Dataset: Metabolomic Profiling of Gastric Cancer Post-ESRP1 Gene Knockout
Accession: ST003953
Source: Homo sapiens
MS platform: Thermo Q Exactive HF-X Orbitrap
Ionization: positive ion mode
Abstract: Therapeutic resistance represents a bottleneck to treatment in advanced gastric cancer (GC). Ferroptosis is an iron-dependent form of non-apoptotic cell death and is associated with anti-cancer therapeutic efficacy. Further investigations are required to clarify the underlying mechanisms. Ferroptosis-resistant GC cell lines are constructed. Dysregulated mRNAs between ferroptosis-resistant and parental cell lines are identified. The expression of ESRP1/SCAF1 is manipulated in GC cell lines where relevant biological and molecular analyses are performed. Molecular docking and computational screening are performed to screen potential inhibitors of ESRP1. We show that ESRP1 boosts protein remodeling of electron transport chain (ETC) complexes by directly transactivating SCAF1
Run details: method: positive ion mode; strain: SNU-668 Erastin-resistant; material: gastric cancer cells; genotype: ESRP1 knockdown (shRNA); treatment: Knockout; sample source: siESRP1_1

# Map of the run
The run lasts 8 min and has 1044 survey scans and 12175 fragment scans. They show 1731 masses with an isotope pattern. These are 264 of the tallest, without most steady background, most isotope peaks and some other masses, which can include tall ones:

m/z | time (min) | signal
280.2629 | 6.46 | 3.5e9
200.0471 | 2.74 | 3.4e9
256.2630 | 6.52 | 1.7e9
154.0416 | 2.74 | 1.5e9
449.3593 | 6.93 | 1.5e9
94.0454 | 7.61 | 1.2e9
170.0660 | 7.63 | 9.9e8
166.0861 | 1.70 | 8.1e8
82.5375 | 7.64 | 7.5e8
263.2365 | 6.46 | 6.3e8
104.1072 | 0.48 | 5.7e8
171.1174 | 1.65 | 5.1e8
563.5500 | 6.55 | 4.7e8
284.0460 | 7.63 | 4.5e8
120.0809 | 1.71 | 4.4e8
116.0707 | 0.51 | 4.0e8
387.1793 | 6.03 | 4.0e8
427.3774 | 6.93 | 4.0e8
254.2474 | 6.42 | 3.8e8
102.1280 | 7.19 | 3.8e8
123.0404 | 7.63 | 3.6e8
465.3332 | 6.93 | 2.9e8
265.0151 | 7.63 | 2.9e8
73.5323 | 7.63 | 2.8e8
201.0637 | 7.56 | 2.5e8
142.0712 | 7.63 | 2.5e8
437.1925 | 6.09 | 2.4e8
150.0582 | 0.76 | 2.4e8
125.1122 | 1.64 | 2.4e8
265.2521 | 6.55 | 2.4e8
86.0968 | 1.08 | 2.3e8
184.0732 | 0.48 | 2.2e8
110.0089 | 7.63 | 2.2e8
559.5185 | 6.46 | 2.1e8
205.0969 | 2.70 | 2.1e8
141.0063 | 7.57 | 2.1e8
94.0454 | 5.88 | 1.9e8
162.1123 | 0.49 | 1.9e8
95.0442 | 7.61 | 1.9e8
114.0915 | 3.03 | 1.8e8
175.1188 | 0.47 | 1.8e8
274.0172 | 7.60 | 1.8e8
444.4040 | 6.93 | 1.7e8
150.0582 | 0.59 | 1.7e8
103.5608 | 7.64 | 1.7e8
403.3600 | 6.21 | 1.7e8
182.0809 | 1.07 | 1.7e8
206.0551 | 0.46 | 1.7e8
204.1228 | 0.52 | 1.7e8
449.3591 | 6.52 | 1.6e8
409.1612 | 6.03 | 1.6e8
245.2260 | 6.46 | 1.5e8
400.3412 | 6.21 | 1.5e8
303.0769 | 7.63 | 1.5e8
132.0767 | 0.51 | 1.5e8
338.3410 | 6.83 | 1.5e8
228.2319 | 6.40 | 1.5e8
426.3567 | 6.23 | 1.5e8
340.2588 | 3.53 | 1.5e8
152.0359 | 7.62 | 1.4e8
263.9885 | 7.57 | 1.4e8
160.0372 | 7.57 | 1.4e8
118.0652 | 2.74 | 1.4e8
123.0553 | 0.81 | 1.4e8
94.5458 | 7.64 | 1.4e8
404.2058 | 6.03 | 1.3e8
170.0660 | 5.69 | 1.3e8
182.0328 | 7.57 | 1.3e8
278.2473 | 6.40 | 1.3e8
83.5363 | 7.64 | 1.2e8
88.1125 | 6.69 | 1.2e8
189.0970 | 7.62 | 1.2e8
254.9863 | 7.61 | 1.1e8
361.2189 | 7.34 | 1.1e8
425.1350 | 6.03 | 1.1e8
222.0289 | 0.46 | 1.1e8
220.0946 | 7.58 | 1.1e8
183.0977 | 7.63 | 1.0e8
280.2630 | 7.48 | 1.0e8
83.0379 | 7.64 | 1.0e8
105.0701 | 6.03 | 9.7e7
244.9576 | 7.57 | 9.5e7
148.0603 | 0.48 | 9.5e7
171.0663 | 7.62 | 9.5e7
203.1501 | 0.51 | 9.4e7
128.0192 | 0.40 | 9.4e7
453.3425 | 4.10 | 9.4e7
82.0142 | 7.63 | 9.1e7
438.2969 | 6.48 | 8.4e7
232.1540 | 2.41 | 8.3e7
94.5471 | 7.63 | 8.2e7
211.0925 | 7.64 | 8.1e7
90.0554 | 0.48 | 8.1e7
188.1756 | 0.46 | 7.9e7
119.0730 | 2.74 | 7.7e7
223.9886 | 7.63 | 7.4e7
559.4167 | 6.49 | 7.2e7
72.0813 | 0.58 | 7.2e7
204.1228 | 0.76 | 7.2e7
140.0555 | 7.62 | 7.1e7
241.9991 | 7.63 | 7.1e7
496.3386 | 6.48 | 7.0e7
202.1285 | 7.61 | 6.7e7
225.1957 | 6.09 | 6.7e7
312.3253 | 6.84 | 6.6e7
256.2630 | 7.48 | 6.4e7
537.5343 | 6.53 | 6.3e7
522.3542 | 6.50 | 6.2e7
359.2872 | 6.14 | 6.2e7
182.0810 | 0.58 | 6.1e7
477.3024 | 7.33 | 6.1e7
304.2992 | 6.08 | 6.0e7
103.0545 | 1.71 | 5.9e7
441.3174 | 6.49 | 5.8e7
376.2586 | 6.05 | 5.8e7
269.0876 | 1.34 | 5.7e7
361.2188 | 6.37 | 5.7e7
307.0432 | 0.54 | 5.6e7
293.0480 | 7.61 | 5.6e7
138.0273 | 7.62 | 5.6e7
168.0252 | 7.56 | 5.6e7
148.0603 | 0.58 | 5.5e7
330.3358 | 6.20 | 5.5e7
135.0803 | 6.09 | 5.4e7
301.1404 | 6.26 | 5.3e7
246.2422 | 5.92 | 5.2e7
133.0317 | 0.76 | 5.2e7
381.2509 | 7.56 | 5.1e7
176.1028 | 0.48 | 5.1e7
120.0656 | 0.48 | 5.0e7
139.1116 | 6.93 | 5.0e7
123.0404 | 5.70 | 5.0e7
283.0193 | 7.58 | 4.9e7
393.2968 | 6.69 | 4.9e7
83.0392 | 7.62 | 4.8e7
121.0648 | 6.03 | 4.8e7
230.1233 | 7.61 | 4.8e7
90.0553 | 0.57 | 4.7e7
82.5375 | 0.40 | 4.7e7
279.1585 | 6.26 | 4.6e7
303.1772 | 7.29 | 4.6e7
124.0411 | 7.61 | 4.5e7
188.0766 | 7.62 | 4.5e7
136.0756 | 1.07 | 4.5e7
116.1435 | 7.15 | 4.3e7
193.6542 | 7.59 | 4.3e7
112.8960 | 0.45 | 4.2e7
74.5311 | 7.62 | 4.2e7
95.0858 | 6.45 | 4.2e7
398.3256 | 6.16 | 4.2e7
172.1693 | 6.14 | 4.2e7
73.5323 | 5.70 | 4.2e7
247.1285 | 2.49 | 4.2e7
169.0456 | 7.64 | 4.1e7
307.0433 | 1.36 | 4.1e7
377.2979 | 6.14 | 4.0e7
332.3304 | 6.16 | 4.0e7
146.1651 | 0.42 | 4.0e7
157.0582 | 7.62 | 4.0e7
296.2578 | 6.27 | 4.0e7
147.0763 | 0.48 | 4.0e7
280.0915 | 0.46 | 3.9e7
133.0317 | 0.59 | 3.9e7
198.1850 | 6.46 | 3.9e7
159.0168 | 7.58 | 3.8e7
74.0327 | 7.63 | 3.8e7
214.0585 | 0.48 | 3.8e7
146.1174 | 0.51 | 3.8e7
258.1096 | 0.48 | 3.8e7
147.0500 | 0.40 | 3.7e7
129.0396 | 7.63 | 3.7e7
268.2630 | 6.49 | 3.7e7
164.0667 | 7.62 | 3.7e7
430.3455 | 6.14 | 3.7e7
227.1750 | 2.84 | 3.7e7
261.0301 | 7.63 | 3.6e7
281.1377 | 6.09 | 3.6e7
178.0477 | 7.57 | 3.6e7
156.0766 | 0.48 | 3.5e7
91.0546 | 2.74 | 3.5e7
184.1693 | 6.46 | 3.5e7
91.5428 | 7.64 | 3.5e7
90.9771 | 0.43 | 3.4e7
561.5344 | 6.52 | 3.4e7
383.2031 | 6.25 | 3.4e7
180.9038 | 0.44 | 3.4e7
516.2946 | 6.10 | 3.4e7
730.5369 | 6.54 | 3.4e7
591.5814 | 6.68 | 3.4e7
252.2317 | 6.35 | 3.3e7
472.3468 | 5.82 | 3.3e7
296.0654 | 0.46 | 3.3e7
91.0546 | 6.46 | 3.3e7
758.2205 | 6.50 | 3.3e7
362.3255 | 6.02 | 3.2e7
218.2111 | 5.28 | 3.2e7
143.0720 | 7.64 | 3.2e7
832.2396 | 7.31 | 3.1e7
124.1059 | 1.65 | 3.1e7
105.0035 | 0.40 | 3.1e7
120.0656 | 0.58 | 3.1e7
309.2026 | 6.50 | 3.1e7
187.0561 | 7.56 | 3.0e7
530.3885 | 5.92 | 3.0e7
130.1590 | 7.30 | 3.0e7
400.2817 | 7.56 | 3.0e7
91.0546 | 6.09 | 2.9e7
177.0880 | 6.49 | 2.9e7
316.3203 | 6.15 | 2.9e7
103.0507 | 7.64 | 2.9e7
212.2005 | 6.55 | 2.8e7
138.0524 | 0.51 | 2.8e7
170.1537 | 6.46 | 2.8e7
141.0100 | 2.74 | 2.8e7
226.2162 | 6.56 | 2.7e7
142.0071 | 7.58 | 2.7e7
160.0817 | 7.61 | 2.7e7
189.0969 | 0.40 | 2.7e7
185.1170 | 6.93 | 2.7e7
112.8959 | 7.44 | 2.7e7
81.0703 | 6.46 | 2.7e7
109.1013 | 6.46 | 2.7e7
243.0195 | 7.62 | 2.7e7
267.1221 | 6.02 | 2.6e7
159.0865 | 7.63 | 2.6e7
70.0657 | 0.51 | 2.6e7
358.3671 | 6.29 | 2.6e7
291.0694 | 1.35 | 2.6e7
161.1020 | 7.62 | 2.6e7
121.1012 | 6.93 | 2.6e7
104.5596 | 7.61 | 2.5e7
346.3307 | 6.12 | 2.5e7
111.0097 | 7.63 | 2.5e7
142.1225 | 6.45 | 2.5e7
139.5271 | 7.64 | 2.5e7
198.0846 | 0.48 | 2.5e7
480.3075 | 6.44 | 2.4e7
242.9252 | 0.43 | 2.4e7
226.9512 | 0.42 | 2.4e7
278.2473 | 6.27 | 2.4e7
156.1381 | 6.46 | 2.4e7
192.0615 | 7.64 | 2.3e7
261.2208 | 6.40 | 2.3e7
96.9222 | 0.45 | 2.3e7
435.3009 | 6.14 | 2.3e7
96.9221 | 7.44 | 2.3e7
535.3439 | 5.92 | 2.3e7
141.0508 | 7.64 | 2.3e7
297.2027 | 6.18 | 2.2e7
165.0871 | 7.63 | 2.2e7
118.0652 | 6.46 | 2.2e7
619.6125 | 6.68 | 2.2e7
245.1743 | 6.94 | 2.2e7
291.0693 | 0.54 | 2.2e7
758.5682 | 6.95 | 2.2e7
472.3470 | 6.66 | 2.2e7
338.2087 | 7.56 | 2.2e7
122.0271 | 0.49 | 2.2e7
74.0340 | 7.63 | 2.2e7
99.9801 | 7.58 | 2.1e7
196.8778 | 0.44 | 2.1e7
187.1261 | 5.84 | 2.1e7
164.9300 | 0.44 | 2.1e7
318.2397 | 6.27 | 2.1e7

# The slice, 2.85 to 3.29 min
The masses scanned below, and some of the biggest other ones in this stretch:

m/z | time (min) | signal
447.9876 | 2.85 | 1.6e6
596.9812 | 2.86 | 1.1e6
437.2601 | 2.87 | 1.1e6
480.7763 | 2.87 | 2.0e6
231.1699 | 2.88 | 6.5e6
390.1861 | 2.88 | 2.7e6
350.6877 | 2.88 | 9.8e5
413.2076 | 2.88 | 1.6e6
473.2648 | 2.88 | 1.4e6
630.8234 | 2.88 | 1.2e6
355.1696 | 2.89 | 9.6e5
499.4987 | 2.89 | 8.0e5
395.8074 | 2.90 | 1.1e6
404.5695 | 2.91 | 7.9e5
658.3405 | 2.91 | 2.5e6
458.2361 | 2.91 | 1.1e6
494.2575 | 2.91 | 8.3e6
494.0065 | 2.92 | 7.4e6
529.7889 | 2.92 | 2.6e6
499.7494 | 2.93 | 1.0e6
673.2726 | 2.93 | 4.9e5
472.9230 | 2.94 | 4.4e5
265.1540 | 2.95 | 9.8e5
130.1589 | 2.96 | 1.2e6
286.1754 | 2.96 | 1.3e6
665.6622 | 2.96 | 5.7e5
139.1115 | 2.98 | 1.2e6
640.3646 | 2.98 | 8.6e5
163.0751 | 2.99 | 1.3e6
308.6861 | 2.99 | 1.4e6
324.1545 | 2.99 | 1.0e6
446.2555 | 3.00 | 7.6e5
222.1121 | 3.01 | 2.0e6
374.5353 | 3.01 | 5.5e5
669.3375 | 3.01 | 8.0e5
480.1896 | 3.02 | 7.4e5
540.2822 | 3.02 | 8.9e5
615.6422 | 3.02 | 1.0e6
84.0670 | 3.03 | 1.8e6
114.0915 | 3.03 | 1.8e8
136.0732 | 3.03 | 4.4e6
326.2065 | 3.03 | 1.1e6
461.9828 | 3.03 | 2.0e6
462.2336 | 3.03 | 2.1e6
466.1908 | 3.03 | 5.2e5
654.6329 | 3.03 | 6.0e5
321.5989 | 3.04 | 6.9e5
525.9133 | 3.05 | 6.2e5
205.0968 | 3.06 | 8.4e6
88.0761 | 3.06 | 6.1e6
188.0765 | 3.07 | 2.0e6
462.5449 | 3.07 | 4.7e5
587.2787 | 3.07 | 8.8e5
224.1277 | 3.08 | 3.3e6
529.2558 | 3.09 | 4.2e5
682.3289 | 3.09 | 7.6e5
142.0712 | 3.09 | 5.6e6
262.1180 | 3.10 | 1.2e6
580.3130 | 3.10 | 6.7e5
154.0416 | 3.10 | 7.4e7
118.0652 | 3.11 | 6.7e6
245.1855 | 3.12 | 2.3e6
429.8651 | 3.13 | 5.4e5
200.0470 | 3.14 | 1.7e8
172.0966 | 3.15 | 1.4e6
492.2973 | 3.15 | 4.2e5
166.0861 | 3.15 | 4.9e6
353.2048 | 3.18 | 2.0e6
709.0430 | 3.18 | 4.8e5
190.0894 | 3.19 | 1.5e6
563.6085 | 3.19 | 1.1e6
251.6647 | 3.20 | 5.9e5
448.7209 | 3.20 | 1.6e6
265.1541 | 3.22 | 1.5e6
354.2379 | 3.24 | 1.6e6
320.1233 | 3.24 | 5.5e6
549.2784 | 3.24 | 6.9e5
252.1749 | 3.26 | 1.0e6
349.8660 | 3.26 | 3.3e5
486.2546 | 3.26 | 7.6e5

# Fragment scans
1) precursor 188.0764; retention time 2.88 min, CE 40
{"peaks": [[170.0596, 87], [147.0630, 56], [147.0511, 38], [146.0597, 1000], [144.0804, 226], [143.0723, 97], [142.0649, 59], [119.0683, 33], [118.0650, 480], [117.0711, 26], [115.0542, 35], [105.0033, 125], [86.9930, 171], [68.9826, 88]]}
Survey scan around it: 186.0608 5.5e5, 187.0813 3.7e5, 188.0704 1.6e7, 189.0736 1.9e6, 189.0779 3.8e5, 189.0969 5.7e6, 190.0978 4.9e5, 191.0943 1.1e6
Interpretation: No confident match or formula. The spectrum may be mixed.

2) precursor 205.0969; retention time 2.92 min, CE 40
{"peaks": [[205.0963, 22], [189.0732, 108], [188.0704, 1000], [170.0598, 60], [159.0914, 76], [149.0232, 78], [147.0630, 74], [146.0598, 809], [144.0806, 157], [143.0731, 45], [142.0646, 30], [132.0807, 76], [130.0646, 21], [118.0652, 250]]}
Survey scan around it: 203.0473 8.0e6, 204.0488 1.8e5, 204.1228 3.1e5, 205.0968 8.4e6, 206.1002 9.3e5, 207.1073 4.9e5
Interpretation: Level 2: Tryptophan | C11H12N2O2 | [M+H]+ | NC(Cc1c[nH]c2ccccc12)C(=O)O Alternative with the same formula: O=C(O)CNCc1c[nH]c2ccccc12.
Fragment ions: m/z 205.0963 C11H13N2O2+ precursor | m/z 188.0704 C11H10NO2+ (NH3 lost) | m/z 170.0598 C11H8NO+ (H2O + NH3 lost) | m/z 159.0914 C10H11N2+ (CH2O2 lost) | m/z 146.0598 C9H8NO+ (C2H5NO lost) | m/z 144.0806 C10H10N+ (CH3NO2 lost) | m/z 142.0646 C10H8N+ (CH5NO2 lost) | m/z 132.0807 C9H10N+ (C2H3NO2 lost) | m/z 130.0646 C9H8N+ (C2H5NO2 lost) | m/z 118.0652 C8H8N+ (C3H5NO2 lost)

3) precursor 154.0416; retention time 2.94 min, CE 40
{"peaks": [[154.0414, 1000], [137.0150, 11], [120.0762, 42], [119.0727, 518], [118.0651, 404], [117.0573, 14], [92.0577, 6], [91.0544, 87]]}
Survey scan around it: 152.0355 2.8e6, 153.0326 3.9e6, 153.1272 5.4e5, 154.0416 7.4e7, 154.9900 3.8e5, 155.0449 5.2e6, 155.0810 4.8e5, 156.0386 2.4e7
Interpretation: The ion is C8H9ClN+. Possibly formed in the source. Estimated probability 0.99.
Fragment ions: m/z 154.0414 C8H9ClN+ precursor | m/z 119.0727 C8H9N+• | m/z 118.0651 C8H8N+ (HCl lost) | m/z 91.0544 C7H7+ (CH2ClN lost)

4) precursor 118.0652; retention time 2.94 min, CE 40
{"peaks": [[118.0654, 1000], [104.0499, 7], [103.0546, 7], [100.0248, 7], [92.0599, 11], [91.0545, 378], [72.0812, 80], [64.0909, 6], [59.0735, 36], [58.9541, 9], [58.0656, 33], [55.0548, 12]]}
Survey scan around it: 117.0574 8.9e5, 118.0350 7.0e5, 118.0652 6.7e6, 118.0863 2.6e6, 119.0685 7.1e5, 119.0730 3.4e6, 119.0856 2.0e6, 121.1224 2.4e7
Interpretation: The ion is C8H8N+. Estimated probability 1.00.
Fragment ions: m/z 118.0654 C8H8N+ precursor | m/z 91.0545 C7H7+ (HCN lost)

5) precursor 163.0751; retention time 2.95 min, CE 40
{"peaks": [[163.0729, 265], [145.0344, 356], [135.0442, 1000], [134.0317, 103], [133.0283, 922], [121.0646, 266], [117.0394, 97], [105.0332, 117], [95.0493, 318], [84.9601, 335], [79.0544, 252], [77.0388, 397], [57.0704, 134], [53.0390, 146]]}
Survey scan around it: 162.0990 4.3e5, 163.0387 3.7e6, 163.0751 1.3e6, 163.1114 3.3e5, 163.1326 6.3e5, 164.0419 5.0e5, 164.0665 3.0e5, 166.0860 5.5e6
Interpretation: The ion is C10H11O2+. Estimated probability 0.99.
Ranked candidates for C10H12O3 [M+H-H2O]+: Ethyl 4-methoxybenzoate, CCOC(=O)c1ccc(OC)cc1 (0.20) | not listed (0.80)
Fragment ions: m/z 135.0442 C8H7O2+ (C2H4 lost) | m/z 133.0283 C8H5O2+ (C2H6 lost) | m/z 121.0646 C8H9O+ (C2H2O lost) | m/z 105.0332 C7H5O+ (C3H6O lost) | m/z 95.0493 C6H7O+ (C4H4O lost) | m/z 79.0544 C6H7+ (C4H4O2 lost) | m/z 77.0388 C6H5+ (C4H6O2 lost) | m/z 53.0390 C4H5+ (C6H6O2 lost)

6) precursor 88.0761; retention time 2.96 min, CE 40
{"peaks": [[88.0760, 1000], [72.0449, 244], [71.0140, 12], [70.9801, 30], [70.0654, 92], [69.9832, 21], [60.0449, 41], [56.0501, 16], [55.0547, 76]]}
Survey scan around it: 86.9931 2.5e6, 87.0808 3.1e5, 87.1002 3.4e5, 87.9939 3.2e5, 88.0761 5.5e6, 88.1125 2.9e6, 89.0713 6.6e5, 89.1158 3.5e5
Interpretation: The ion is C4H10NO+. Estimated probability 0.92.
Ranked candidates for C4H9NO [M+H]+: Isobutyramide, CC(C)C(N)=O (0.34) | Dimethylacetamide, CC(=O)N(C)C (0.17) | Butyramide, CCCC(N)=O (0.13) | 2-amino-2-methylcyclopropan-1-ol, CC1(N)CC1O (0.04) | butanal oxime, CCCC=NO (0.04) | not listed (0.28)
Fragment ions: m/z 88.0760 C4H10NO+ precursor | m/z 72.0449 C3H6NO+ (CH4 lost) | m/z 70.0654 C4H8N+ (H2O lost) | m/z 60.0449 C2H6NO+ (C2H4 lost) | m/z 56.0501 C3H6N+ (CH4O lost)

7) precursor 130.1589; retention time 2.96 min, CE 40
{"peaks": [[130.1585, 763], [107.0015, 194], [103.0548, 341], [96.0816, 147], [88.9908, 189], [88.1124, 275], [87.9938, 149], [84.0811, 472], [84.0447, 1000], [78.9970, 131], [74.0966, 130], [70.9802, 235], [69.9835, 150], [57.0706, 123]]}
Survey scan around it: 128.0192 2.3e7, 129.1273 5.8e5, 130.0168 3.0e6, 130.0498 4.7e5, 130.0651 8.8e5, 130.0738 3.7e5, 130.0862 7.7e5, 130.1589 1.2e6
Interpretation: Best ion formula, uncertain: C8H20N+. The call may need more than this one scan. The spectrum may be mixed.

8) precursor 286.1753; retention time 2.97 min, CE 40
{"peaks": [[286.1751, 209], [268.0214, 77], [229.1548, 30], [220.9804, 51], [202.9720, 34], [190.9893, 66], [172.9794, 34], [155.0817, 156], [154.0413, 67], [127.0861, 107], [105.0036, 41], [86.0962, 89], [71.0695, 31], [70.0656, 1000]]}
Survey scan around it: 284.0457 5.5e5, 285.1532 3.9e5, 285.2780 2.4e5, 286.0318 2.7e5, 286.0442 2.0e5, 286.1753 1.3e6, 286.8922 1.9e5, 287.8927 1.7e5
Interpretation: Ion C13H24N3O4+, likely [M+H]+ of C13H23N3O4; structure open. Estimated probability 0.95.
Ranked candidates for C13H23N3O4 [M+H]+: Gly-Pro-Ile, CCC(C)C(NC(=O)C1CCCN1C(=O)CN)C(=O)O (0.15) | Gly-Pro-Leu, CC(C)CC(NC(=O)C1CCCN1C(=O)CN)C(=O)O (0.10) | not listed (0.75)
Fragment ions: m/z 286.1751 C13H24N3O4+ precursor | m/z 155.0817 C7H11N2O2+ (C6H13NO2 lost) | m/z 127.0861 C6H11N2O+ (C7H13NO3 lost) | m/z 86.0962 C5H12N+ | m/z 70.0656 C4H8N+

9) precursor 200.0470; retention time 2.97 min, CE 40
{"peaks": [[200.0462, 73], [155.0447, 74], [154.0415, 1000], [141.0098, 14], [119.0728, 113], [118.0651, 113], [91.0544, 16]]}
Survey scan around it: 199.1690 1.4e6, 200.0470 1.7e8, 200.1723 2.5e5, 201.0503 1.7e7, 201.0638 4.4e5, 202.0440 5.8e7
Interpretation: Level 2: Fenclonine | C9H10ClNO2 | [M+H]+ | NC(Cc1ccc(Cl)cc1)C(=O)O.
Fragment ions: m/z 200.0462 C9H11ClNO2+ precursor | m/z 154.0415 C8H9ClN+ (CH2O2 lost) | m/z 141.0098 C7H6ClO+ (C2H5NO lost) | m/z 119.0728 C8H9N+• | m/z 118.0651 C8H8N+ (CH3ClO2 lost)

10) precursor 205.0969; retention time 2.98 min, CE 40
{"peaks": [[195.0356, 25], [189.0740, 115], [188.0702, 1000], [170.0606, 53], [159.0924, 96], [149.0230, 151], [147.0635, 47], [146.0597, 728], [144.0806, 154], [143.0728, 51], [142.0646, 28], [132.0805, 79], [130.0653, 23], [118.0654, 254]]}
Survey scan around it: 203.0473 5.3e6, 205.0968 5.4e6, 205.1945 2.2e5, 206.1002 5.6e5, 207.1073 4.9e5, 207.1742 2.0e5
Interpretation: Putatively Tryptophan (C11H12N2O2, [M+H]+): NC(Cc1c[nH]c2ccccc12)C(=O)O Ambiguous: O=C(O)CNCc1c[nH]c2ccccc12 fits too.
Fragment ions: m/z 188.0702 C11H10NO2+ (NH3 lost) | m/z 170.0606 C11H8NO+ (H2O + NH3 lost) | m/z 159.0924 C10H11N2+ (CH2O2 lost) | m/z 146.0597 C9H8NO+ (C2H5NO lost) | m/z 144.0806 C10H10N+ (CH3NO2 lost) | m/z 142.0646 C10H8N+ (CH5NO2 lost) | m/z 132.0805 C9H10N+ (C2H3NO2 lost) | m/z 130.0653 C9H8N+ (C2H5NO2 lost) | m/z 118.0654 C8H8N+ (C3H5NO2 lost)

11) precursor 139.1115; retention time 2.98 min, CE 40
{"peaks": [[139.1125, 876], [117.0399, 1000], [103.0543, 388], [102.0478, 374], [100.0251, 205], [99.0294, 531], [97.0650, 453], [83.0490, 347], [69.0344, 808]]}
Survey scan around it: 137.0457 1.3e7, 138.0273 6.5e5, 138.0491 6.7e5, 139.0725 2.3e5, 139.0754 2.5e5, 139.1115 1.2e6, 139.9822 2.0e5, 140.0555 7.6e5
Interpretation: The ion is C9H15O+.

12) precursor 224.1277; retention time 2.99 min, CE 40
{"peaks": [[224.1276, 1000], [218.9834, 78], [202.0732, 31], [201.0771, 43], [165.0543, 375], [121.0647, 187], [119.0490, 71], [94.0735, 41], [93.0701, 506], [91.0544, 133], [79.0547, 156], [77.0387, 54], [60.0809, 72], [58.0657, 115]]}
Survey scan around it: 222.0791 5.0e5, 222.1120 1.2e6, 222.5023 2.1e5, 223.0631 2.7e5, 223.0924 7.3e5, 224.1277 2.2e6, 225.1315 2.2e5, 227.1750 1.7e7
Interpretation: The ion is C12H18NO3+. Estimated probability 1.00.
Ranked candidates for C12H18NO3 [M]+: tyrosine betaine, C[N+](C)(C)C(Cc1ccc(O)cc1)C(=O)O (0.10) | C[N+](C)(C)CC(OC(=O)O)c1ccccc1 (in silico) (0.05) | not listed (0.85)
Fragment ions: m/z 224.1276 C12H18NO3+ precursor | m/z 165.0543 C9H9O3+ (C3H9N lost) | m/z 121.0647 C8H9O+ (C4H9NO2 lost) | m/z 119.0490 C8H7O+ (C4H11NO2 lost) | m/z 93.0701 C7H9+ (C5H9NO3 lost) | m/z 91.0544 C7H7+ (C5H11NO3 lost) | m/z 79.0547 C6H7+ (C6H11NO3 lost) | m/z 77.0387 C6H5+ (C6H13NO3 lost) | m/z 60.0809 C3H10N+ (C9H8O3 lost) | m/z 58.0657 C3H8N+ (C9H10O3 lost)

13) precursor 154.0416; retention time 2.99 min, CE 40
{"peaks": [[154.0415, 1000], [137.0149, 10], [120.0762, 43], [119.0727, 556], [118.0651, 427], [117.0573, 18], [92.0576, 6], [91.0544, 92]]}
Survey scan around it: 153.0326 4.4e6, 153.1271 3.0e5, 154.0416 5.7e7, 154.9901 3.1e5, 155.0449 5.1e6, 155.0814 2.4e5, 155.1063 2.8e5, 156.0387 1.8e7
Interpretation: The ion is C8H9ClN+. Possibly formed in the source. Estimated probability 0.99.
Fragment ions: m/z 154.0415 C8H9ClN+ precursor | m/z 119.0727 C8H9N+• | m/z 118.0651 C8H8N+ (HCl lost) | m/z 91.0544 C7H7+ (CH2ClN lost)

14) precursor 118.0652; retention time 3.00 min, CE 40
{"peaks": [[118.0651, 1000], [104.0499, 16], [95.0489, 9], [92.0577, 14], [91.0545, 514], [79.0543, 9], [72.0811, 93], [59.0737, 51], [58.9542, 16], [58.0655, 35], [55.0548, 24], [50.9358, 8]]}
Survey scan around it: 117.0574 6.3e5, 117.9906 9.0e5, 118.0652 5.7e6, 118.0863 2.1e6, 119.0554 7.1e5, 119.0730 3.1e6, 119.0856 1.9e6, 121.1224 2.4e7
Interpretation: The ion is C8H8N+. Estimated probability 1.00.
Fragment ions: m/z 118.0651 C8H8N+ precursor | m/z 91.0545 C7H7+ (HCN lost)

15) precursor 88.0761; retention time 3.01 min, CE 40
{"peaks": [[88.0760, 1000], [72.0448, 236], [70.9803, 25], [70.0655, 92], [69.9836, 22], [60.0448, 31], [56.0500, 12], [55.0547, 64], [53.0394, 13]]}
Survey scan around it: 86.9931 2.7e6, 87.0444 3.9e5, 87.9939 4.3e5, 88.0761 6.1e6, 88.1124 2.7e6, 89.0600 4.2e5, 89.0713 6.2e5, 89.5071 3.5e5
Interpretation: The ion is C4H10NO+. Estimated probability 0.92.
Ranked candidates for C4H9NO [M+H]+: Isobutyramide, CC(C)C(N)=O (0.34) | Dimethylacetamide, CC(=O)N(C)C (0.17) | Butyramide, CCCC(N)=O (0.13) | 2-amino-2-methylcyclopropan-1-ol, CC1(N)CC1O (0.04) | butanal oxime, CCCC=NO (0.04) | not listed (0.28)
Fragment ions: m/z 88.0760 C4H10NO+ precursor | m/z 72.0448 C3H6NO+ (CH4 lost) | m/z 70.0655 C4H8N+ (H2O lost) | m/z 60.0448 C2H6NO+ (C2H4 lost) | m/z 56.0500 C3H6N+ (CH4O lost) | m/z 53.0394 C4H5+ (H2O + NH3 lost)

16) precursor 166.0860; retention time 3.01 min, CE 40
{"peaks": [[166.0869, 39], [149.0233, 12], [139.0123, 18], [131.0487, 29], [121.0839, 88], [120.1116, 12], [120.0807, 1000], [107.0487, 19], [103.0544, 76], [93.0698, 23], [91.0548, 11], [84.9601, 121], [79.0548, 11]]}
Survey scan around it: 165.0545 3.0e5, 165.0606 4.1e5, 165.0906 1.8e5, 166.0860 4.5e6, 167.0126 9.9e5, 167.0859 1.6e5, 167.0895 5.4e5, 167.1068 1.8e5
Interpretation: Level 2: Phenylalanine | C9H11NO2 | [M+H]+ | NC(Cc1ccccc1)C(=O)O.
Fragment ions: m/z 166.0869 C9H12NO2+ precursor | m/z 131.0487 C9H7O+ (H2O + NH3 lost) | m/z 120.0807 C8H10N+ (CH2O2 lost) | m/z 107.0487 C7H7O+ (C2H5NO lost) | m/z 103.0544 C8H7+ (CH5NO2 lost) | m/z 93.0698 C7H9+ (C2H3NO2 lost) | m/z 91.0548 C7H7+ (C2H5NO2 lost) | m/z 79.0548 C6H7+ (C3H5NO2 lost)

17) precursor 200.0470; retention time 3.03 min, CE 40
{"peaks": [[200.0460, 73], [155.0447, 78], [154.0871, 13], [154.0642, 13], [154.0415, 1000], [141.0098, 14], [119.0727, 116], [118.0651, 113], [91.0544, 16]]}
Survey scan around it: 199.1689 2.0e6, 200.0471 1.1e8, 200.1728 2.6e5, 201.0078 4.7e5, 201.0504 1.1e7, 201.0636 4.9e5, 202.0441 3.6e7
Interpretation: Fenclonine, C9H10ClNO2, [M+H]+, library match (level 2). SMILES c1(Cl)ccc(CC(N)C(=O)O)cc1.
Fragment ions: m/z 200.0460 C9H11ClNO2+ precursor | m/z 154.0415 C8H9ClN+ (CH2O2 lost) | m/z 141.0098 C7H6ClO+ (C2H5NO lost) | m/z 119.0727 C8H9N+• | m/z 118.0651 C8H8N+ (CH3ClO2 lost)

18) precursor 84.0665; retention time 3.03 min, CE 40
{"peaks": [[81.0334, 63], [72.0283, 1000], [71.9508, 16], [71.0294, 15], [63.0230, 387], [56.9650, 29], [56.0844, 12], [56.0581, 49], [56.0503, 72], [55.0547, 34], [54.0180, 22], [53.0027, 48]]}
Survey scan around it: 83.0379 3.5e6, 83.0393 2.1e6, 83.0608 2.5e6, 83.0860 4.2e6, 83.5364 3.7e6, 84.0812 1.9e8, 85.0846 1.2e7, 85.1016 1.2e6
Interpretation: Unknown. The spectrum may be mixed.

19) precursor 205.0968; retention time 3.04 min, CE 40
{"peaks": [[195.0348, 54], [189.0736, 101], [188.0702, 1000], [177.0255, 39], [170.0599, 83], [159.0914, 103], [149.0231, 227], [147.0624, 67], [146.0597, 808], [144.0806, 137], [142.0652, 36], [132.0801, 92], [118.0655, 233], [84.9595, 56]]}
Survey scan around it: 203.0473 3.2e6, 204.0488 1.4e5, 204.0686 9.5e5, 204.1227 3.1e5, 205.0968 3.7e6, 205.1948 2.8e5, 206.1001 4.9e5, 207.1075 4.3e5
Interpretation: Level 2: Tryptophan | C11H12N2O2 | [M+H]+ | NC(Cc1c[nH]c2ccccc12)C(=O)O Could also be O=C(O)CNCc1c[nH]c2ccccc12.
Fragment ions: m/z 188.0702 C11H10NO2+ (NH3 lost) | m/z 170.0599 C11H8NO+ (H2O + NH3 lost) | m/z 159.0914 C10H11N2+ (CH2O2 lost) | m/z 146.0597 C9H8NO+ (C2H5NO lost) | m/z 144.0806 C10H10N+ (CH3NO2 lost) | m/z 142.0652 C10H8N+ (CH5NO2 lost) | m/z 132.0801 C9H10N+ (C2H3NO2 lost) | m/z 118.0655 C8H8N+ (C3H5NO2 lost)

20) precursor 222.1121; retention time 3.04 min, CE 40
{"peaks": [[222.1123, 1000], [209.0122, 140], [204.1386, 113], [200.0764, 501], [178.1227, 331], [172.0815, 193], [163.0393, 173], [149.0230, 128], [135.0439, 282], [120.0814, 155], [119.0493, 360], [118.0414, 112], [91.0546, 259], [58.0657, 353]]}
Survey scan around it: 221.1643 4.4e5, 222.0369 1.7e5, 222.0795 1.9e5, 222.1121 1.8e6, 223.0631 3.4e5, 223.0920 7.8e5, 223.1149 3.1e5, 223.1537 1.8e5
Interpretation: The ion is C12H16NO3+. Estimated probability 1.00.
Ranked candidates for C12H16NO3 [M]+: C[N+](C)(C)CC(=O)c1ccc(C(=O)O)cc1 (in silico) (0.14) | C[N+](C)(C)C(C(=O)O)C(=O)c1ccccc1 (in silico) (0.03) | not listed (0.83)
Fragment ions: m/z 222.1123 C12H16NO3+ precursor | m/z 178.1227 C11H16NO+ (CO2 lost) | m/z 163.0393 C9H7O3+ (C3H9N lost) | m/z 149.0230 C8H5O3+ (C4H11N lost) | m/z 135.0439 C8H7O2+ (C4H9NO lost) | m/z 120.0814 C8H10N+ (C4H6O3 lost) | m/z 119.0493 C8H7O+ (C4H9NO2 lost) | m/z 118.0414 C8H6O+• | m/z 91.0546 C7H7+ (C5H9NO3 lost) | m/z 58.0657 C3H8N+ (C9H8O3 lost)

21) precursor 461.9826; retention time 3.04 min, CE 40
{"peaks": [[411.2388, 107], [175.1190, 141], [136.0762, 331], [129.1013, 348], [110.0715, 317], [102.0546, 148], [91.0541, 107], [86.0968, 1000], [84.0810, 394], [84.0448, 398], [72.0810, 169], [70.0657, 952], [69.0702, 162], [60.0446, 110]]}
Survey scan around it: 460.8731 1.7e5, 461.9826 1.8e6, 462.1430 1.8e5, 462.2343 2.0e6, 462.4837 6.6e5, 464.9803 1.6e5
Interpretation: Small ions: 136.0762 C8H10NO+, 110.0715 C5H8N3+, 102.0546 C4H8NO2+, 91.0541 C7H7+, 86.0968 C5H12N+, 84.0810 C5H10N+, 84.0448 C4H6NO+, 72.0810 C4H10N+, 70.0657 C4H8N+, 69.0702 C5H9+, 60.0446 C2H6NO+. The spectrum may be mixed.

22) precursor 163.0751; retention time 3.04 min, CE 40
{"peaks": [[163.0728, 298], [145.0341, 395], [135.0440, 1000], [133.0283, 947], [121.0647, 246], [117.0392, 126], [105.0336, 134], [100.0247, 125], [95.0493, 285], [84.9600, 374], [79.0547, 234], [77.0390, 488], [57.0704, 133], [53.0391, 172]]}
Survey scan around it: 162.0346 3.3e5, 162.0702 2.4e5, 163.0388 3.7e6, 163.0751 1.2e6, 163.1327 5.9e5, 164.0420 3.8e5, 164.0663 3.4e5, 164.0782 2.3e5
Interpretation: The ion is C10H11O2+. Estimated probability 0.99.
Ranked candidates for C10H12O3 [M+H-H2O]+: Ethyl 4-methoxybenzoate, CCOC(=O)c1ccc(OC)cc1 (0.20) | not listed (0.80)
Fragment ions: m/z 135.0440 C8H7O2+ (C2H4 lost) | m/z 133.0283 C8H5O2+ (C2H6 lost) | m/z 121.0647 C8H9O+ (C2H2O lost) | m/z 105.0336 C7H5O+ (C3H6O lost) | m/z 95.0493 C6H7O+ (C4H4O lost) | m/z 79.0547 C6H7+ (C4H4O2 lost) | m/z 77.0390 C6H5+ (C4H6O2 lost) | m/z 53.0391 C4H5+ (C6H6O2 lost)

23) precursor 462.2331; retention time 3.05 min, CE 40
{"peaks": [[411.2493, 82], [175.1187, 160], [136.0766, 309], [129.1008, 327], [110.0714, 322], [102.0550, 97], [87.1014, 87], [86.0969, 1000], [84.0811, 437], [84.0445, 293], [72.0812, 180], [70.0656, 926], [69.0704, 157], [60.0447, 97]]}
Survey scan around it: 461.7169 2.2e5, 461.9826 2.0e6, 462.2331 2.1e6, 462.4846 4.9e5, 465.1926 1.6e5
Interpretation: Small ions: 110.0714 C5H8N3+, 102.0550 C4H8NO2+, 86.0969 C5H12N+, 84.0811 C5H10N+, 84.0445 C4H6NO+, 72.0812 C4H10N+, 70.0656 C4H8N+, 69.0704 C5H9+, 60.0447 C2H6NO+. The spectrum may be mixed.

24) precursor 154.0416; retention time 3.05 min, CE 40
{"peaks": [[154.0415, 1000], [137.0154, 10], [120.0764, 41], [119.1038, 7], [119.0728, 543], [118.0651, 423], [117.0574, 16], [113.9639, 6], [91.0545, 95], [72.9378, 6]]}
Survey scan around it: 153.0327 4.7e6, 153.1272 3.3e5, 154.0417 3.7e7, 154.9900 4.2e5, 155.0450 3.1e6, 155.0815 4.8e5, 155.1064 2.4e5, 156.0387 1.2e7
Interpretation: The ion is C8H9ClN+. Possibly formed in the source. Estimated probability 0.99.
Fragment ions: m/z 154.0415 C8H9ClN+ precursor | m/z 119.0728 C8H9N+• | m/z 118.0651 C8H8N+ (HCl lost) | m/z 91.0545 C7H7+ (CH2ClN lost)

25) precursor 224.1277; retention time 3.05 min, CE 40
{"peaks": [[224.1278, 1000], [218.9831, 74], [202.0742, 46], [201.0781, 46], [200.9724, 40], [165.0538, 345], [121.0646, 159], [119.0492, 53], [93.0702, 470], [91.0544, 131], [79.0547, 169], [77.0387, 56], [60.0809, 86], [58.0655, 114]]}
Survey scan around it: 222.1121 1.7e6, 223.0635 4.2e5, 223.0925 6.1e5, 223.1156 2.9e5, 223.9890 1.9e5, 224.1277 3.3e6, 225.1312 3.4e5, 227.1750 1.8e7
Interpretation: The ion is C12H18NO3+. Estimated probability 1.00.
Ranked candidates for C12H18NO3 [M]+: tyrosine betaine, C[N+](C)(C)C(Cc1ccc(O)cc1)C(=O)O (0.10) | C[N+](C)(C)CC(OC(=O)O)c1ccccc1 (in silico) (0.05) | not listed (0.85)
Fragment ions: m/z 224.1278 C12H18NO3+ precursor | m/z 121.0646 C8H9O+ (C4H9NO2 lost) | m/z 119.0492 C8H7O+ (C4H11NO2 lost) | m/z 93.0702 C7H9+ (C5H9NO3 lost) | m/z 91.0544 C7H7+ (C5H11NO3 lost) | m/z 79.0547 C6H7+ (C6H11NO3 lost) | m/z 77.0387 C6H5+ (C6H13NO3 lost) | m/z 60.0809 C3H10N+ (C9H8O3 lost) | m/z 58.0655 C3H8N+ (C9H10O3 lost)

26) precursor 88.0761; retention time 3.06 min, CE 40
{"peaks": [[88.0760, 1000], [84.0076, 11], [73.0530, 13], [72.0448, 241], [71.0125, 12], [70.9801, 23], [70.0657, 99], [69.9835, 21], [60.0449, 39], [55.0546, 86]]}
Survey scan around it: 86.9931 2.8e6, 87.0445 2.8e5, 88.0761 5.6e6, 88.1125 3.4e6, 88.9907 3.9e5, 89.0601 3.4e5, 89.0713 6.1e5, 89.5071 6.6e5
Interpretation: The ion is C4H10NO+. Estimated probability 0.92.
Ranked candidates for C4H9NO [M+H]+: Isobutyramide, CC(C)C(N)=O (0.34) | Dimethylacetamide, CC(=O)N(C)C (0.17) | Butyramide, CCCC(N)=O (0.13) | 2-amino-2-methylcyclopropan-1-ol, CC1(N)CC1O (0.04) | butanal oxime, CCCC=NO (0.04) | not listed (0.28)
Fragment ions: m/z 88.0760 C4H10NO+ precursor | m/z 72.0448 C3H6NO+ (CH4 lost) | m/z 70.0657 C4H8N+ (H2O lost) | m/z 60.0449 C2H6NO+ (C2H4 lost)

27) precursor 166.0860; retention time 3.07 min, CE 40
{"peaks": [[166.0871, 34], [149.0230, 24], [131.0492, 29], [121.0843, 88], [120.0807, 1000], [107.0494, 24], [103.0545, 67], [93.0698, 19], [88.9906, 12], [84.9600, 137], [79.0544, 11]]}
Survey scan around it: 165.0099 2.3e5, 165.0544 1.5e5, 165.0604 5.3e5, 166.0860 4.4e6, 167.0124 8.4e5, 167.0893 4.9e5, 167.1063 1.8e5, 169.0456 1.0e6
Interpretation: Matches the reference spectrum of Phenylalanine. Formula C9H11NO2, ion [M+H]+, structure NC(Cc1ccccc1)C(=O)O.
Fragment ions: m/z 166.0871 C9H12NO2+ precursor | m/z 131.0492 C9H7O+ (H2O + NH3 lost) | m/z 120.0807 C8H10N+ (CH2O2 lost) | m/z 107.0494 C7H7O+ (C2H5NO lost) | m/z 103.0545 C8H7+ (CH5NO2 lost) | m/z 93.0698 C7H9+ (C2H3NO2 lost) | m/z 79.0544 C6H7+ (C3H5NO2 lost)

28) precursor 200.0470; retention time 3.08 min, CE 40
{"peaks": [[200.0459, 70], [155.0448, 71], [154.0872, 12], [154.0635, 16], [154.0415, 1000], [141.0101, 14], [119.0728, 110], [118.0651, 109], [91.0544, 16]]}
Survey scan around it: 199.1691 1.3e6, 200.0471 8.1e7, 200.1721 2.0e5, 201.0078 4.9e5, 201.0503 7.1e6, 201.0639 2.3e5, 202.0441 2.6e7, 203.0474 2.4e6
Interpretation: C9H10ClNO2, seen as [M+H]+. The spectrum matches Fenclonine, NC(Cc1ccc(Cl)cc1)C(=O)O (MSI level 2).
Fragment ions: m/z 200.0459 C9H11ClNO2+ precursor | m/z 154.0415 C8H9ClN+ (CH2O2 lost) | m/z 141.0101 C7H6ClO+ (C2H5NO lost) | m/z 119.0728 C8H9N+• | m/z 118.0651 C8H8N+ (CH3ClO2 lost)

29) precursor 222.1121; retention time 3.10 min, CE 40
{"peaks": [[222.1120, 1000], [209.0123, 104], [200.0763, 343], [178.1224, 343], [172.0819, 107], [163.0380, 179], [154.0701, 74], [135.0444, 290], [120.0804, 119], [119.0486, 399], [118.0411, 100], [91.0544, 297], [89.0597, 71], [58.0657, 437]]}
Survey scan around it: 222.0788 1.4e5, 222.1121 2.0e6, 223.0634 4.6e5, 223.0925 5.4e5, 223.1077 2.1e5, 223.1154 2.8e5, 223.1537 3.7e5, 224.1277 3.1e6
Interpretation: The ion is C12H16NO3+. Estimated probability 1.00.
Ranked candidates for C12H16NO3 [M]+: C[N+](C)(C)CC(=O)c1ccc(C(=O)O)cc1 (in silico) (0.14) | C[N+](C)(C)C(C(=O)O)C(=O)c1ccccc1 (in silico) (0.03) | not listed (0.83)
Fragment ions: m/z 222.1120 C12H16NO3+ precursor | m/z 178.1224 C11H16NO+ (CO2 lost) | m/z 135.0444 C8H7O2+ (C4H9NO lost) | m/z 120.0804 C8H10N+ (C4H6O3 lost) | m/z 119.0486 C8H7O+ (C4H9NO2 lost) | m/z 118.0411 C8H6O+• | m/z 91.0544 C7H7+ (C5H9NO3 lost) | m/z 58.0657 C3H8N+ (C9H8O3 lost)

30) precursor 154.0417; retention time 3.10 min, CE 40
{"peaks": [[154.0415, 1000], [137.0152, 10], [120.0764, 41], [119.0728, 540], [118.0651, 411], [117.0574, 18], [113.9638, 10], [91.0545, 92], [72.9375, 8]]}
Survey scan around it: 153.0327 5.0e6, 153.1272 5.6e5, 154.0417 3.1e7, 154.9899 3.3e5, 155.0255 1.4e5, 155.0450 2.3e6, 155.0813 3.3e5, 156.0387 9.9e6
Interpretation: The ion is C8H9ClN+. Possibly formed in the source. Estimated probability 0.99.
Fragment ions: m/z 154.0415 C8H9ClN+ precursor | m/z 119.0728 C8H9N+• | m/z 118.0651 C8H8N+ (HCl lost) | m/z 91.0545 C7H7+ (CH2ClN lost)

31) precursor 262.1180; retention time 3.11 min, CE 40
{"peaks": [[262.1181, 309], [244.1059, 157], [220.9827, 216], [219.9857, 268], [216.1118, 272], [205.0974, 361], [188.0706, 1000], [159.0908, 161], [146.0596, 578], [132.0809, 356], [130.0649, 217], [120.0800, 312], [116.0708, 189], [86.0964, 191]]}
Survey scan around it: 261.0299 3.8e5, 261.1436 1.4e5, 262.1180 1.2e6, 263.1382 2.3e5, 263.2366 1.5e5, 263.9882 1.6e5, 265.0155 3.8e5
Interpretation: [M+H]+ of C13H15N3O3; a weak lead is Glycyl-tryptophan, NCC(=O)NC(Cc1c[nH]c2ccccc12)C(=O)O or something close to it. Estimated probability 0.64. Likely class: Carboxylic acids and derivatives.
Fragment ions: m/z 262.1181 C13H16N3O3+ precursor | m/z 205.0974 C11H13N2O2+ (C2H3NO lost) | m/z 188.0706 C11H10NO2+ (C2H6N2O lost) | m/z 146.0596 C9H8NO+ (C4H8N2O2 lost) | m/z 132.0809 C9H10N+ (C4H6N2O3 lost) | m/z 130.0649 C9H8N+ (C4H8N2O3 lost) | m/z 120.0800 C8H10N+ (C5H6N2O3 lost) | m/z 116.0708 C5H10NO2+ (C8H6N2O lost) | m/z 86.0964 C5H12N+ (C8H4N2O3 lost)

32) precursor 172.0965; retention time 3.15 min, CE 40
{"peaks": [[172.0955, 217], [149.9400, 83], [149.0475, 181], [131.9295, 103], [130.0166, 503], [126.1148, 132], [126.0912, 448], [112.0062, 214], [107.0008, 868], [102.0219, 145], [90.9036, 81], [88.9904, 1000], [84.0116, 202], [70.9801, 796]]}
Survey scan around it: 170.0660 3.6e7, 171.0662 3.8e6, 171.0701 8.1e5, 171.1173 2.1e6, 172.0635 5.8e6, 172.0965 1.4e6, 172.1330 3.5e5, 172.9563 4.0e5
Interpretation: Best ion formula, uncertain: C8H14NO3+. The call may need more than this one scan. Much of the strong signal is not assigned to this ion. The spectrum may be mixed.

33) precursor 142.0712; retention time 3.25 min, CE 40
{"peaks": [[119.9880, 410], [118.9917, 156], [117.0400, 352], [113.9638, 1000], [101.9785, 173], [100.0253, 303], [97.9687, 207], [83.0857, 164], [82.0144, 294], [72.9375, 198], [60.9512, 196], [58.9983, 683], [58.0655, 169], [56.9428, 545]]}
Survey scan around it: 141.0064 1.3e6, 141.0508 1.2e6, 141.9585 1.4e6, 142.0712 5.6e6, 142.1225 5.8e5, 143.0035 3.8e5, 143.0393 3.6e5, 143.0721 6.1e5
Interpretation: Mass differences fit C3H6 to 100.0253.

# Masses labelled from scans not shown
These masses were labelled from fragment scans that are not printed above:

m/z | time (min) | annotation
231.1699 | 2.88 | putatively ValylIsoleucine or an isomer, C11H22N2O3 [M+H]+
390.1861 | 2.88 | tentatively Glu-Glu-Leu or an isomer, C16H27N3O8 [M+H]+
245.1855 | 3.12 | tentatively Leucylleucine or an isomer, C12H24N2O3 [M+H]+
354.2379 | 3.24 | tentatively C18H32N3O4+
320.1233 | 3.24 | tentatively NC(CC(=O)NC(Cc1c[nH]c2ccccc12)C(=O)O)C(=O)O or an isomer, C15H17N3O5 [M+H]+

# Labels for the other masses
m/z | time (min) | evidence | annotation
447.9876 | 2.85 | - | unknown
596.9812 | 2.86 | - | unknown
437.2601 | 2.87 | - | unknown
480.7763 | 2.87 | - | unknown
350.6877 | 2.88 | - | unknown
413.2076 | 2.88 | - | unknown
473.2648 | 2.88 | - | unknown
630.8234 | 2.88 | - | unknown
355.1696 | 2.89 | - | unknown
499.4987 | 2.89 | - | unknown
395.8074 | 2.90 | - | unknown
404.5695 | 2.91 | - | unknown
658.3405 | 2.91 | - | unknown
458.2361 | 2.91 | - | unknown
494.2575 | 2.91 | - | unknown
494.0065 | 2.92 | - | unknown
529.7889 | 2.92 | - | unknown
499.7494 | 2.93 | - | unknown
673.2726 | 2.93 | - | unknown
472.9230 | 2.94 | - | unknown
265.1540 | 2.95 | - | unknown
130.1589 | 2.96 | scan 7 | tentatively C8H20N+ (the spectrum may be mixed)
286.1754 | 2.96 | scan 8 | probably C13H23N3O4 [M+H]+
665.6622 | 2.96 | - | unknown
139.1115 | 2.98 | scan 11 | probably C9H15O+
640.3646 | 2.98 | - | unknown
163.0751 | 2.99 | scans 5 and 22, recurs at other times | C10H11O2+ (perhaps background, or a peak's tail)
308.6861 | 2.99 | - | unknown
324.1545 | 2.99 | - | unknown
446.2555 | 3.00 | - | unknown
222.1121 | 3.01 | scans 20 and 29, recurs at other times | C12H16NO3+ (perhaps background, or a peak's tail)
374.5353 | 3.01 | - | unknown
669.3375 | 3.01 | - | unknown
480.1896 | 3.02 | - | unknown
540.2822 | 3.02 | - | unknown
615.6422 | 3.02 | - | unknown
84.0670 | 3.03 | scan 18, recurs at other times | unknown (perhaps background, or a peak's tail)
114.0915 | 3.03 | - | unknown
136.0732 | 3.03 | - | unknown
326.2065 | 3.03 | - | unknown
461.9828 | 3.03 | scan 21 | unknown
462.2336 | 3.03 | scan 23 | unknown
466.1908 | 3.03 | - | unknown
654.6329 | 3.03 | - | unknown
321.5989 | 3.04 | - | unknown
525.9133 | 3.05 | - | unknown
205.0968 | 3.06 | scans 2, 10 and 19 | putatively Tryptophan or an isomer, C11H12N2O2 [M+H]+
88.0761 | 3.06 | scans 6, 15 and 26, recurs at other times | C4H10NO+ (perhaps background, or a peak's tail)
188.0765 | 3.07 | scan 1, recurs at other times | unknown (perhaps background, or a peak's tail)
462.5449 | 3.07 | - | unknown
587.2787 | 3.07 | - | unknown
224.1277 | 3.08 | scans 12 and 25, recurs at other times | C12H18NO3+ (perhaps background, or a peak's tail)
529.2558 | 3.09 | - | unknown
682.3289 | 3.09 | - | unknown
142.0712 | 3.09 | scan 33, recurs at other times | unknown (perhaps background, or a peak's tail)
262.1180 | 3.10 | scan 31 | tentatively Glycyl-tryptophan or an isomer, C13H15N3O3 [M+H]+
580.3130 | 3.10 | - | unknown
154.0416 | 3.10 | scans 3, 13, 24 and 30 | C8H9ClN+
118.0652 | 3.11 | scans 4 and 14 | C8H8N+
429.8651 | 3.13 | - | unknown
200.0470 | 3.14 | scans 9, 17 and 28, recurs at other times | putatively Fenclonine, C9H10ClNO2 [M+H]+, often an added standard (perhaps background, or a peak's tail)
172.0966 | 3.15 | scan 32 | tentatively C8H14NO3+ (the spectrum may be mixed)
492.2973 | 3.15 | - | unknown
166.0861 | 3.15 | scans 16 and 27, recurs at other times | putatively Phenylalanine, C9H11NO2 [M+H]+ (perhaps background, or a peak's tail)
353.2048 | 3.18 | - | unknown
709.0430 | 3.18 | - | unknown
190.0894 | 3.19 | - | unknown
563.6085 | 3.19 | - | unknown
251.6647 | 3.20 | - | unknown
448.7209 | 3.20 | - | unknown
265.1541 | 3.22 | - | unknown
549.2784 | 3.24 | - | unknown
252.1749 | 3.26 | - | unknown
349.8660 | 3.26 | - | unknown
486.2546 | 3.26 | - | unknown